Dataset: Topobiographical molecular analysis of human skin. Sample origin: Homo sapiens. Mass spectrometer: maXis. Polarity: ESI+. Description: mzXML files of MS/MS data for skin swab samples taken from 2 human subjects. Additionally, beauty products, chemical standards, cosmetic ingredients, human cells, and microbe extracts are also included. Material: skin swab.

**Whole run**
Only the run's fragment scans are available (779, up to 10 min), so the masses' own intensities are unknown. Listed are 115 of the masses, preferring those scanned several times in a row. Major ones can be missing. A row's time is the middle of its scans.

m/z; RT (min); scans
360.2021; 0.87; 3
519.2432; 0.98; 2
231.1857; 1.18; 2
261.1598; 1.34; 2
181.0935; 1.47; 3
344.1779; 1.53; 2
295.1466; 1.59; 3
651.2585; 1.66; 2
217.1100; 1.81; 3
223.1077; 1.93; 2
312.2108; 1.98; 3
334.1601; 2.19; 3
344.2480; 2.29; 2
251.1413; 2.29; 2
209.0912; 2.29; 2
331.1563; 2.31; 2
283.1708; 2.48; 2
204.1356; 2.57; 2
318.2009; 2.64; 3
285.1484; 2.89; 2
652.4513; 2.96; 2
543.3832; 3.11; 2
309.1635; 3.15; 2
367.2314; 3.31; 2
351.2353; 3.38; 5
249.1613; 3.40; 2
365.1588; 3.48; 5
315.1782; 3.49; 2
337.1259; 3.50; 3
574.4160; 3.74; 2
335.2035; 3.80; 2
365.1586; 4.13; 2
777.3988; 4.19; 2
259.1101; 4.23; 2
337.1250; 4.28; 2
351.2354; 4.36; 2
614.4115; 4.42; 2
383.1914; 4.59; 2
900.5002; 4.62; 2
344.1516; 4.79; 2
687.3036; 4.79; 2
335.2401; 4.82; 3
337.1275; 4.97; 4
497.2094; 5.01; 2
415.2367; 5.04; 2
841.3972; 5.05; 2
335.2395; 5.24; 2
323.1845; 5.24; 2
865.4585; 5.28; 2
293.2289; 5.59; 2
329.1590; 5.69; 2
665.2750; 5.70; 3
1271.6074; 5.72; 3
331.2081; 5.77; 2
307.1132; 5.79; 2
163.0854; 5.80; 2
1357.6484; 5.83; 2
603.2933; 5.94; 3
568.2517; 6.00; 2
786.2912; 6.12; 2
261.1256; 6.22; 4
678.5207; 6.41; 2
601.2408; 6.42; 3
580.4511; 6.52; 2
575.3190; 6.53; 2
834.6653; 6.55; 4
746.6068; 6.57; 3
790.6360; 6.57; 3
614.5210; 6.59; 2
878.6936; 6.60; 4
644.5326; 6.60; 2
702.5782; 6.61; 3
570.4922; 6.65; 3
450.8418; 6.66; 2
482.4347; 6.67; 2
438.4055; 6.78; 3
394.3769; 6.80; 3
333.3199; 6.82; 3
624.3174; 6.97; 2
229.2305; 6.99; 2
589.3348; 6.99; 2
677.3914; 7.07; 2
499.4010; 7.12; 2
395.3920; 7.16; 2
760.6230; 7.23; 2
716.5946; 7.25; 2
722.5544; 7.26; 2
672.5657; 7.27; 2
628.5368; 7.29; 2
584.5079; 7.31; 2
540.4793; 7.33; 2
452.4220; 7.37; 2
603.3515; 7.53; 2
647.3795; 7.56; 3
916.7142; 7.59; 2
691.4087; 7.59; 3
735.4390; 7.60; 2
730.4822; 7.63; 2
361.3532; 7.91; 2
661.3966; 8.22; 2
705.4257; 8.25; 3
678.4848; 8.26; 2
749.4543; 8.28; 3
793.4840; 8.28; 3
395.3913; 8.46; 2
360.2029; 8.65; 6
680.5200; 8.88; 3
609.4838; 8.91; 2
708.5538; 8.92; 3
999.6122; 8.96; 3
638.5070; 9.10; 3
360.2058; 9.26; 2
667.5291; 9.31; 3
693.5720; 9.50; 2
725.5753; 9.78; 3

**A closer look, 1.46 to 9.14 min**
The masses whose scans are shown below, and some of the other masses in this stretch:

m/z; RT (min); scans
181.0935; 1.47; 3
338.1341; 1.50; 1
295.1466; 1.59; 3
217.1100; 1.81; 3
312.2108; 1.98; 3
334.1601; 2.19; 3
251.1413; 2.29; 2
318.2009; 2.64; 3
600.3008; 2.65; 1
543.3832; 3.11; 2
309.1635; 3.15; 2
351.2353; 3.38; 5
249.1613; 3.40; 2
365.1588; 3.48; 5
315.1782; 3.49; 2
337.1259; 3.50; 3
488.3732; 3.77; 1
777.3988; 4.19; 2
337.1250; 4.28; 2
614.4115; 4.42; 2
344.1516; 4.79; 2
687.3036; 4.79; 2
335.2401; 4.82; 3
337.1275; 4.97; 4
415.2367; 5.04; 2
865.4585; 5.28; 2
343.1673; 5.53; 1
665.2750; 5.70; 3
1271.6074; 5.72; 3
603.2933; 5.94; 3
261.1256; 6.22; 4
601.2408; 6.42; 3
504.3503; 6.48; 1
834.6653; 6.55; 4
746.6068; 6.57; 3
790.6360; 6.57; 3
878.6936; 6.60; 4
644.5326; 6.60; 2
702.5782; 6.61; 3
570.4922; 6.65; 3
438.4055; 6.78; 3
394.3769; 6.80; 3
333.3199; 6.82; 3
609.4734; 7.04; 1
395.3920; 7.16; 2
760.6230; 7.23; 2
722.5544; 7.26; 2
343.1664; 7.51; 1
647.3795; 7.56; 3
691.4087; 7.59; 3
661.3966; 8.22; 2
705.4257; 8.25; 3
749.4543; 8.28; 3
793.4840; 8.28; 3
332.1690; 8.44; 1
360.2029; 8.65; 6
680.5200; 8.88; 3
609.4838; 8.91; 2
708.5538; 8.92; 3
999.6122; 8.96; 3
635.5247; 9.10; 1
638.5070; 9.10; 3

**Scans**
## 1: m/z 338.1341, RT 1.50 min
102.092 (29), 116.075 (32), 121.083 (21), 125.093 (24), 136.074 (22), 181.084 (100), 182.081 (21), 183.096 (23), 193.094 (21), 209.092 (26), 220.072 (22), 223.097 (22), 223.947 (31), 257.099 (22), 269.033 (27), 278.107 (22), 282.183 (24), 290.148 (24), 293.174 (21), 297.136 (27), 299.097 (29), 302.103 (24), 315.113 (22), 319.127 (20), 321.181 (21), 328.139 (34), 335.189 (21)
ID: Ion formula probably C18H21NNaO4+. Another ion of the same compound would help confirm this.

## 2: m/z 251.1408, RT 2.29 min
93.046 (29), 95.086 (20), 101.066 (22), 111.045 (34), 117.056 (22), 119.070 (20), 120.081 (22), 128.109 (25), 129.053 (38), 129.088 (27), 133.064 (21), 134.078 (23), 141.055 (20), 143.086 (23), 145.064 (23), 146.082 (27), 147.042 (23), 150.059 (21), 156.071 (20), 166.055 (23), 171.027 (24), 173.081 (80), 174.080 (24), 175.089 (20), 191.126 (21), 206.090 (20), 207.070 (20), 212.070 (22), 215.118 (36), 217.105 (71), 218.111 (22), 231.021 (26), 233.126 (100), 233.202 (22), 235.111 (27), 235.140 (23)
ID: Ion formula probably C13H19N2O3+. A better scan would help confirm this.

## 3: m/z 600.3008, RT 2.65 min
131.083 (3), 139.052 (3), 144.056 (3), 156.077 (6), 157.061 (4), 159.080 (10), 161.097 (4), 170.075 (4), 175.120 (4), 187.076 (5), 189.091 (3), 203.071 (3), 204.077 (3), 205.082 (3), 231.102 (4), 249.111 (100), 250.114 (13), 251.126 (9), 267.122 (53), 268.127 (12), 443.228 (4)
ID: Ion formula probably C29H46NO12+. A better scan would help confirm this. (p = 0.76).
Assigned peaks: 159.080: C11H11O+; 187.076: C12H11O2+; 249.111: C14H17O4+; 251.126: C14H19O4+; 267.122: C14H19O5+; 443.228: C22H35O9+

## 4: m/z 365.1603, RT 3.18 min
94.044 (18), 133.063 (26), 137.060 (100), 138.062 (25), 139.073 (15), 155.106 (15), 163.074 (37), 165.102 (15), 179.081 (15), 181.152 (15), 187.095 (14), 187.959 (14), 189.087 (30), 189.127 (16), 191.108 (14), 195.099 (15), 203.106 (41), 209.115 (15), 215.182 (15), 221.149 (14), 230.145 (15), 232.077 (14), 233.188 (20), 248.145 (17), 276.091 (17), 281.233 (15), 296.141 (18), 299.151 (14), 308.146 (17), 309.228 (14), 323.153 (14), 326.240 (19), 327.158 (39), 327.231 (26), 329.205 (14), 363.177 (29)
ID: Ion formula probably C19H25O7+.

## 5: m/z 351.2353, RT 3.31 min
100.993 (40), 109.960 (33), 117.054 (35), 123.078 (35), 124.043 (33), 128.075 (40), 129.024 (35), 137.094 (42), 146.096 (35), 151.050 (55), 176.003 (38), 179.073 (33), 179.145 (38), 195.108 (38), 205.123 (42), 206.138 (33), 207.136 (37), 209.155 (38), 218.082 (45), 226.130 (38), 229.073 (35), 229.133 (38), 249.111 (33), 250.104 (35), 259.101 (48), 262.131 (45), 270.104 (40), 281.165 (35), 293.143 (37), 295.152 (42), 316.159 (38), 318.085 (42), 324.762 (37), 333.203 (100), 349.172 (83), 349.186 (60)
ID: Ion formula probably C17H35O7+. This spectrum alone may not be enough to confirm it.

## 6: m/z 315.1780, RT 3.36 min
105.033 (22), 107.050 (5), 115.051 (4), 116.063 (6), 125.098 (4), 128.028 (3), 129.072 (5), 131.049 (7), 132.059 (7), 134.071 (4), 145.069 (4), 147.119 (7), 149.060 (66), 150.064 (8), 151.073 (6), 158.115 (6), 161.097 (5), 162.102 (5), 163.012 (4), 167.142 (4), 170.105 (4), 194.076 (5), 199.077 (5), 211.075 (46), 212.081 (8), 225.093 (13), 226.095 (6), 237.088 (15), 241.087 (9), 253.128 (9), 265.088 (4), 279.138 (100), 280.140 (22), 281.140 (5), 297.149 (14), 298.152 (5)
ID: Ion formula probably C16H27O6+. This spectrum alone may not be enough to confirm it. Much of the strong signal is not assigned to this ion.

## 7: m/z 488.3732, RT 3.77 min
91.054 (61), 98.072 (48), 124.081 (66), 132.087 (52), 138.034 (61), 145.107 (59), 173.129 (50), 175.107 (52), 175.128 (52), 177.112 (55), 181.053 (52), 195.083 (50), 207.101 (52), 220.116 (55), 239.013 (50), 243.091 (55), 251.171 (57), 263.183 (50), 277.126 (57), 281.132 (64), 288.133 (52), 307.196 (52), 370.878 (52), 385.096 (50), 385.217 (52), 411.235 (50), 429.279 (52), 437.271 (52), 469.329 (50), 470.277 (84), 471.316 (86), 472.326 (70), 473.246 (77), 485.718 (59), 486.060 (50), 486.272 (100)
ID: Ion formula probably C30H50NO4+.

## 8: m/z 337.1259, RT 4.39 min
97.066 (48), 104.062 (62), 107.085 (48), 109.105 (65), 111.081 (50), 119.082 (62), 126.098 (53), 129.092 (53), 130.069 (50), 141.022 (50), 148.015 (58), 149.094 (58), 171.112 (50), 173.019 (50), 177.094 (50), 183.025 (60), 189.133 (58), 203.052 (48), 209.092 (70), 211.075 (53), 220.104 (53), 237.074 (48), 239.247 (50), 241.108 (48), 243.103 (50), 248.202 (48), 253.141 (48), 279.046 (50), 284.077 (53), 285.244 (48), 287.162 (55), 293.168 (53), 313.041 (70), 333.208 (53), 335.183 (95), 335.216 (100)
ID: Ion formula probably C15H22NaO7+. This spectrum alone may not be enough to confirm it.

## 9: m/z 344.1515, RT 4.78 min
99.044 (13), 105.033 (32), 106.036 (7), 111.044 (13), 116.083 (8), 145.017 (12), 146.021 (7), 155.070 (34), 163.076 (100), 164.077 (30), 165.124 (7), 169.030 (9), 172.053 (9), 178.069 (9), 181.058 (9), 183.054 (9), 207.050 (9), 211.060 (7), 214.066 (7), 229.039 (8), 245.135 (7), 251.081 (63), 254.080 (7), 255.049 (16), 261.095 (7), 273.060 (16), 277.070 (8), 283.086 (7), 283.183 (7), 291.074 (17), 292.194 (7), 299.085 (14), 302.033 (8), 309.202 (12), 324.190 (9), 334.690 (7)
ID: Ion formula probably C19H22NO5+. (p = 0.60).
Assigned peaks: 99.044: C5H7O2+; 105.033: C7H5O+; 111.044: C6H7O2+; 155.070: C8H11O3+; 163.076: C10H11O2+; 178.069: C6H12NO5+; 211.060: C10H11O5+; 254.080: C15H12NO3+ (C4H10O2 lost)

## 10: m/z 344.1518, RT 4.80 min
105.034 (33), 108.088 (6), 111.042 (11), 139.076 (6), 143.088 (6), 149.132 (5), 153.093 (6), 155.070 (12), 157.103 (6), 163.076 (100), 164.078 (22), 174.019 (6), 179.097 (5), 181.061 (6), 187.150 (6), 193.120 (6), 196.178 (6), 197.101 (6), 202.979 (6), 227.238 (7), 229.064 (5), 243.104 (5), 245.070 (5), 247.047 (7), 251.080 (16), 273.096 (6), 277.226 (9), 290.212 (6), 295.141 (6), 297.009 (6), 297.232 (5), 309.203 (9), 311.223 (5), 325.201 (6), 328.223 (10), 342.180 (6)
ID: Ion formula probably C19H22NO5+. (p = 0.60).
Assigned peaks: 105.034: C7H5O+; 111.042: C6H7O2+; 139.076: C8H11O2+; 149.132: C11H17+; 155.070: C8H11O3+; 163.076: C10H11O2+; 193.120: C12H17O2+; 229.064: C17H9O+

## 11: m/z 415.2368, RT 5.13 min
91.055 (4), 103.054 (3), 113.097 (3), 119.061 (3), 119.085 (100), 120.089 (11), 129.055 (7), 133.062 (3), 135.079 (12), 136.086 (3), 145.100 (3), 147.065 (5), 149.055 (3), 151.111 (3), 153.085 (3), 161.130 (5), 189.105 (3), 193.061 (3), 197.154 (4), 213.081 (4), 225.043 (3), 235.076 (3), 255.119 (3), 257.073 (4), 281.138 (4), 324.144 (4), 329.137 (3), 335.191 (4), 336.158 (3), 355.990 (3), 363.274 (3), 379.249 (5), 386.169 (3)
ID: Ion formula probably C27H31N2O2+. A better scan would help confirm this. (p = 0.73).
Assigned peaks: 91.055: C7H7+; 119.085: C9H11+; 135.079: C9H11O+; 161.130: C12H17+; 197.154: C12H21O2+

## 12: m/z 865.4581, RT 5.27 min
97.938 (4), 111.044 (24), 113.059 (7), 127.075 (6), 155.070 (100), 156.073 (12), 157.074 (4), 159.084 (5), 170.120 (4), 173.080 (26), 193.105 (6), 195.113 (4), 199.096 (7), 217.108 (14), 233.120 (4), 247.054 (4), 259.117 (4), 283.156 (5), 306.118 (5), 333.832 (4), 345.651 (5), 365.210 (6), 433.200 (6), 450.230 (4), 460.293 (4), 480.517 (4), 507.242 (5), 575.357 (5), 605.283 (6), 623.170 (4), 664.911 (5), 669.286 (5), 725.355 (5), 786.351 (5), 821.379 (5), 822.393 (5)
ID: Ion formula probably C45H69O16+. (p = 0.60).
Possible structures for C45H68O16 [M+H]+ (probability): CC(=O)OC1CC2(O)C3CCC4CC(OC5CC(OC6CC(O)C(O)C(C)O6)C(OC6CC(O)C(OC(C)=O)C(C)O6)C(C)O5)CCC4(C)C3CCC2(C)C1C1=CC(=O)OC1 (14%); other (86%)
Assigned peaks: 111.044: C6H7O2+; 113.059: C6H9O2+; 127.075: C7H11O2+; 155.070: C8H11O3+; 173.080: C8H13O4+; 193.105: C8H17O5+; 199.096: C10H15O4+; 217.108: C10H17O5+; 259.117: C12H19O6+; 365.210: C24H29O3+; 507.242: C23H39O12+; 605.283: C28H45O14+

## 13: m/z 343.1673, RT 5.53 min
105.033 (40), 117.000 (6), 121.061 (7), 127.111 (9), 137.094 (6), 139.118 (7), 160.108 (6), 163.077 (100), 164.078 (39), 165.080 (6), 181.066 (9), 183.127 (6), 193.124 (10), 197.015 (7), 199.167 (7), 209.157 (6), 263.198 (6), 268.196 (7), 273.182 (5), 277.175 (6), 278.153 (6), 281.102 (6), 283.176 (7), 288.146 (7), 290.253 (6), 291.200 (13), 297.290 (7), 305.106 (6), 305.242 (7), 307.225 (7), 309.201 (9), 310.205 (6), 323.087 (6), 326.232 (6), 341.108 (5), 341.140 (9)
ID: Ion formula probably C19H23N2O4+. A better scan would help confirm this.

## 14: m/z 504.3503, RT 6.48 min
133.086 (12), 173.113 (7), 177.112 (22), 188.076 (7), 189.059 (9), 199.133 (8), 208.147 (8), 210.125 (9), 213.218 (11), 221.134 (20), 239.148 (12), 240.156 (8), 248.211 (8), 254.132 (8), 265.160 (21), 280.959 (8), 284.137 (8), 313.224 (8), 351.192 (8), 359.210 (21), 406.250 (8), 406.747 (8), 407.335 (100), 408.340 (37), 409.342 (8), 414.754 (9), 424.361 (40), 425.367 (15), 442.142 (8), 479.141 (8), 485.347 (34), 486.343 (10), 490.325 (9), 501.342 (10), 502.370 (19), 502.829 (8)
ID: Ion formula probably C24H51NNaO8+. Another ion of the same compound would help confirm this. (p = 0.68).
Assigned peaks: 133.086: C6H13O3+; 177.112: C8H17O4+; 199.133: C11H19O3+; 213.218: C14H29O+; 239.148: C10H23O6+; 407.335: C22H47O6+ (C2H4NNaO2 lost); 486.343: C24H49NNaO7+ (H2O lost)

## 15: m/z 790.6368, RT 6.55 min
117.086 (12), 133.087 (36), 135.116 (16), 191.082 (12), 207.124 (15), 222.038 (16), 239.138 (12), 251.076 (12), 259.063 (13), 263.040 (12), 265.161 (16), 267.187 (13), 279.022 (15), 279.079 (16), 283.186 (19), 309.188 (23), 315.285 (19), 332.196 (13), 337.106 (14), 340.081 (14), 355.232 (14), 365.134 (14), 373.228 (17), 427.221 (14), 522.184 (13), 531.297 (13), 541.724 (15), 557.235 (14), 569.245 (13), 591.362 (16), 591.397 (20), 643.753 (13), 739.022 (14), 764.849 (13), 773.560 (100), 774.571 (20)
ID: Ion formula probably C44H89NO8P+. A better scan would help confirm this.

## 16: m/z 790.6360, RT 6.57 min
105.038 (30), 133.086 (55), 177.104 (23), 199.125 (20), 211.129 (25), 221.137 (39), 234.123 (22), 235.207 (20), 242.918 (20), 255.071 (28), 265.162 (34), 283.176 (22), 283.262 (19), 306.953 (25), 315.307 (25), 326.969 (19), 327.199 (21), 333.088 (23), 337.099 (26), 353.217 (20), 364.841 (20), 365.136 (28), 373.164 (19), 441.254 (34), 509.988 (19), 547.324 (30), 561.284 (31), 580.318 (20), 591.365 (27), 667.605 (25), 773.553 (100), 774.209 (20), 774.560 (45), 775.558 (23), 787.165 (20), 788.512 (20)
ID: Ion formula probably C44H89NO8P+. A better scan would help confirm this.

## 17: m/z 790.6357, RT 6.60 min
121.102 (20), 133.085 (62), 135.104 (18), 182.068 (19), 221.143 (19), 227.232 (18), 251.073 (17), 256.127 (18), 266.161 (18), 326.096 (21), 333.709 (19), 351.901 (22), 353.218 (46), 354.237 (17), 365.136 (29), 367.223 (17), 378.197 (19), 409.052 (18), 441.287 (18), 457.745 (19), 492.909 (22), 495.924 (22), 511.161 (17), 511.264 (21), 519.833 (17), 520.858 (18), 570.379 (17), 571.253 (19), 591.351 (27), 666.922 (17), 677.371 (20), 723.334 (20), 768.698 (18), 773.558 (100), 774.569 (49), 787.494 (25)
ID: Ion formula probably C44H89NO8P+. A better scan would help confirm this.

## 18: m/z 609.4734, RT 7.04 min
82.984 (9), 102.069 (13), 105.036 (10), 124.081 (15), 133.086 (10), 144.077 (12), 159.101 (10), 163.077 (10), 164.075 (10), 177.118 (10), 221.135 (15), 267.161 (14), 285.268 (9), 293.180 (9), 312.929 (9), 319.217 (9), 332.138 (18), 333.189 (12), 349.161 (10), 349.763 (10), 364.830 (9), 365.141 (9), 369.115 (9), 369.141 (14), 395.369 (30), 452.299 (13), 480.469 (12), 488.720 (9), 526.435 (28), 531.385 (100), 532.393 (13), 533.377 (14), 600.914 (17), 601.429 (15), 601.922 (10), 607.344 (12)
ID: Ion formula probably C34H66NaO7+. Another ion of the same compound would help confirm this.

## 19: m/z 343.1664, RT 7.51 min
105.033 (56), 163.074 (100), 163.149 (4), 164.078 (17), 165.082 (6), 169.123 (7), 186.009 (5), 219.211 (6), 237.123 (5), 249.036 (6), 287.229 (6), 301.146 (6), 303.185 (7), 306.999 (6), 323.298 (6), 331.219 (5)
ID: Ion formula probably C19H23N2O4+. A better scan would help confirm this. (p = 0.65).
Assigned peaks: 105.033: C7H5O+; 163.074: C10H11O2+; 163.149: C12H19+; 169.123: C10H17O2+

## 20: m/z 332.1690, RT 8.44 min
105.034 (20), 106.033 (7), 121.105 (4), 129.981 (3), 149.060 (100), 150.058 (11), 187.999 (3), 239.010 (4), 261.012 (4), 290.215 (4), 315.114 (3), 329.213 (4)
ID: Ion formula probably C15H26NO7+. This spectrum alone may not be enough to confirm it. (p = 0.53).
Assigned peaks: 105.034: C7H5O+; 149.060: C9H9O2+

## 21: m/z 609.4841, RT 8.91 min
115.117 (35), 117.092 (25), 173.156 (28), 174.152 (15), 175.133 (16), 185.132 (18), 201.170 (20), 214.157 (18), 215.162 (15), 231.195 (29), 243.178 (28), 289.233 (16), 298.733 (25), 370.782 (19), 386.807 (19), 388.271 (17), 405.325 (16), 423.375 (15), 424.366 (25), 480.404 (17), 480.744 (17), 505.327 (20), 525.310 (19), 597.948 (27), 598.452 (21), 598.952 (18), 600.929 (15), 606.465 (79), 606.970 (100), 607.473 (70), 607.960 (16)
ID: Ion formula probably C35H65N2O6+. Another ion of the same compound would help confirm this.

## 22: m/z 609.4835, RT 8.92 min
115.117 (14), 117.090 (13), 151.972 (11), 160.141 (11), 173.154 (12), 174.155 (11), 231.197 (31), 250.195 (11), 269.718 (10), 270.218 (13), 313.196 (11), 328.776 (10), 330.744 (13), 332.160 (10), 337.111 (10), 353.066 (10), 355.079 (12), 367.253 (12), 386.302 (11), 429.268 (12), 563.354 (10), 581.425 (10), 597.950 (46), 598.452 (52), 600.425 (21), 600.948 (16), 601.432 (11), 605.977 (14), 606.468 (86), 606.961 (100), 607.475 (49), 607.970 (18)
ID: Ion formula probably C35H65N2O6+. Another ion of the same compound would help confirm this. Much of the strong signal is not assigned to this ion.

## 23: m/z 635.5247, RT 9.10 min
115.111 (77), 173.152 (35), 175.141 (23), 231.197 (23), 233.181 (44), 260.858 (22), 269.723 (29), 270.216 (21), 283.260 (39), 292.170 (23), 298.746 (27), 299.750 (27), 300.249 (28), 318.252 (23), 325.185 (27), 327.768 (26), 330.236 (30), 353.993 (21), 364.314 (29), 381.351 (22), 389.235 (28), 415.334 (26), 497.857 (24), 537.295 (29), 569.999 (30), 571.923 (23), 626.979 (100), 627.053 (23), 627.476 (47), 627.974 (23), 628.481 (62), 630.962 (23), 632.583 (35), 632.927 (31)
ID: Ion formula probably C39H71O6+. A better scan would help confirm this.

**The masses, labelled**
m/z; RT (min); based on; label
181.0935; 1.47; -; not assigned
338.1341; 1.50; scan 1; tentatively C18H21NNaO4+
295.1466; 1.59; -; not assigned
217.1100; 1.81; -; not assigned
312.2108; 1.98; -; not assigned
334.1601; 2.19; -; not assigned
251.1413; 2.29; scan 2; tentatively C13H19N2O3+
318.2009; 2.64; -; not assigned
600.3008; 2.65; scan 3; tentatively C29H46NO12+
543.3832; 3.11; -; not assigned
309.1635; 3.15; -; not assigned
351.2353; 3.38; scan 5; tentatively C17H35O7+
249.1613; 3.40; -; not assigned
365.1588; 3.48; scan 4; tentatively C19H25O7+
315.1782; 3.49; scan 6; tentatively C16H27O6+ (the spectrum may be mixed)
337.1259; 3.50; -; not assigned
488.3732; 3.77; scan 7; tentatively C30H50NO4+
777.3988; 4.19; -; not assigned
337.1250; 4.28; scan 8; tentatively C15H22NaO7+
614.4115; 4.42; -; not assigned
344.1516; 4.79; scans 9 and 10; tentatively C19H22NO5+
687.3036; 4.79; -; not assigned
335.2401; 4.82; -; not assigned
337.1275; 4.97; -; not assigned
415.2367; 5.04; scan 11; tentatively C27H31N2O2+
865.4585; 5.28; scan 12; tentatively C45H69O16+
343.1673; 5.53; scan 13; tentatively C19H23N2O4+
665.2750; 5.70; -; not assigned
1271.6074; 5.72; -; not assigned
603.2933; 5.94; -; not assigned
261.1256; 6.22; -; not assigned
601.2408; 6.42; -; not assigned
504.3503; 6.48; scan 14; tentatively C24H51NNaO8+
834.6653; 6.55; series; likely a PEG-type polymer or detergent, one of a series with steps of C2H4O
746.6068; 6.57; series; likely a PEG-type polymer or detergent, one of a series with steps of C2H4O
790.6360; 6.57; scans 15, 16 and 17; tentatively C44H89NO8P+, in a PEG-type series, so probably a contaminant
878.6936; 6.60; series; likely a PEG-type polymer or detergent, one of a series with steps of C2H4O
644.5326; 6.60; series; likely a PEG-type polymer or detergent, one of a series with steps of C2H4O
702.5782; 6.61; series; likely a PEG-type polymer or detergent, one of a series with steps of C2H4O
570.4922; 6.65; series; likely a PEG-type polymer or detergent, one of a series with steps of C2H4O
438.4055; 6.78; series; likely a PEG-type polymer or detergent, one of a series with steps of C2H4O
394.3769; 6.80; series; likely a PEG-type polymer or detergent, one of a series with steps of C2H4O
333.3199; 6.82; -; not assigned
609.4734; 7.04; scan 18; tentatively C34H66NaO7+, in a PEG-type series, so probably a contaminant
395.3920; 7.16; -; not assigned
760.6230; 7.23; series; likely a PEG-type polymer or detergent, one of a series with steps of C2H4O
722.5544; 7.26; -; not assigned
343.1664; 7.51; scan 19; tentatively C19H23N2O4+
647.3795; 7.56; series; likely a PEG-type polymer or detergent, one of a series with steps of C2H4O
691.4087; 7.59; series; likely a PEG-type polymer or detergent, one of a series with steps of C2H4O
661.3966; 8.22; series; likely a PEG-type polymer or detergent, one of a series with steps of C2H4O
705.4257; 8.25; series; likely a PEG-type polymer or detergent, one of a series with steps of C2H4O
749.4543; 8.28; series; likely a PEG-type polymer or detergent, one of a series with steps of C2H4O
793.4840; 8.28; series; likely a PEG-type polymer or detergent, one of a series with steps of C2H4O
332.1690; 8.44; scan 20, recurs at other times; tentatively C15H26NO7+ (perhaps background, or a peak's tail)
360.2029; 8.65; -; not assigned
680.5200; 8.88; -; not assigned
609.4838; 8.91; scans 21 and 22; tentatively C35H65N2O6+
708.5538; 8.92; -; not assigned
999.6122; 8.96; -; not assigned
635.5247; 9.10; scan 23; tentatively C39H71O6+
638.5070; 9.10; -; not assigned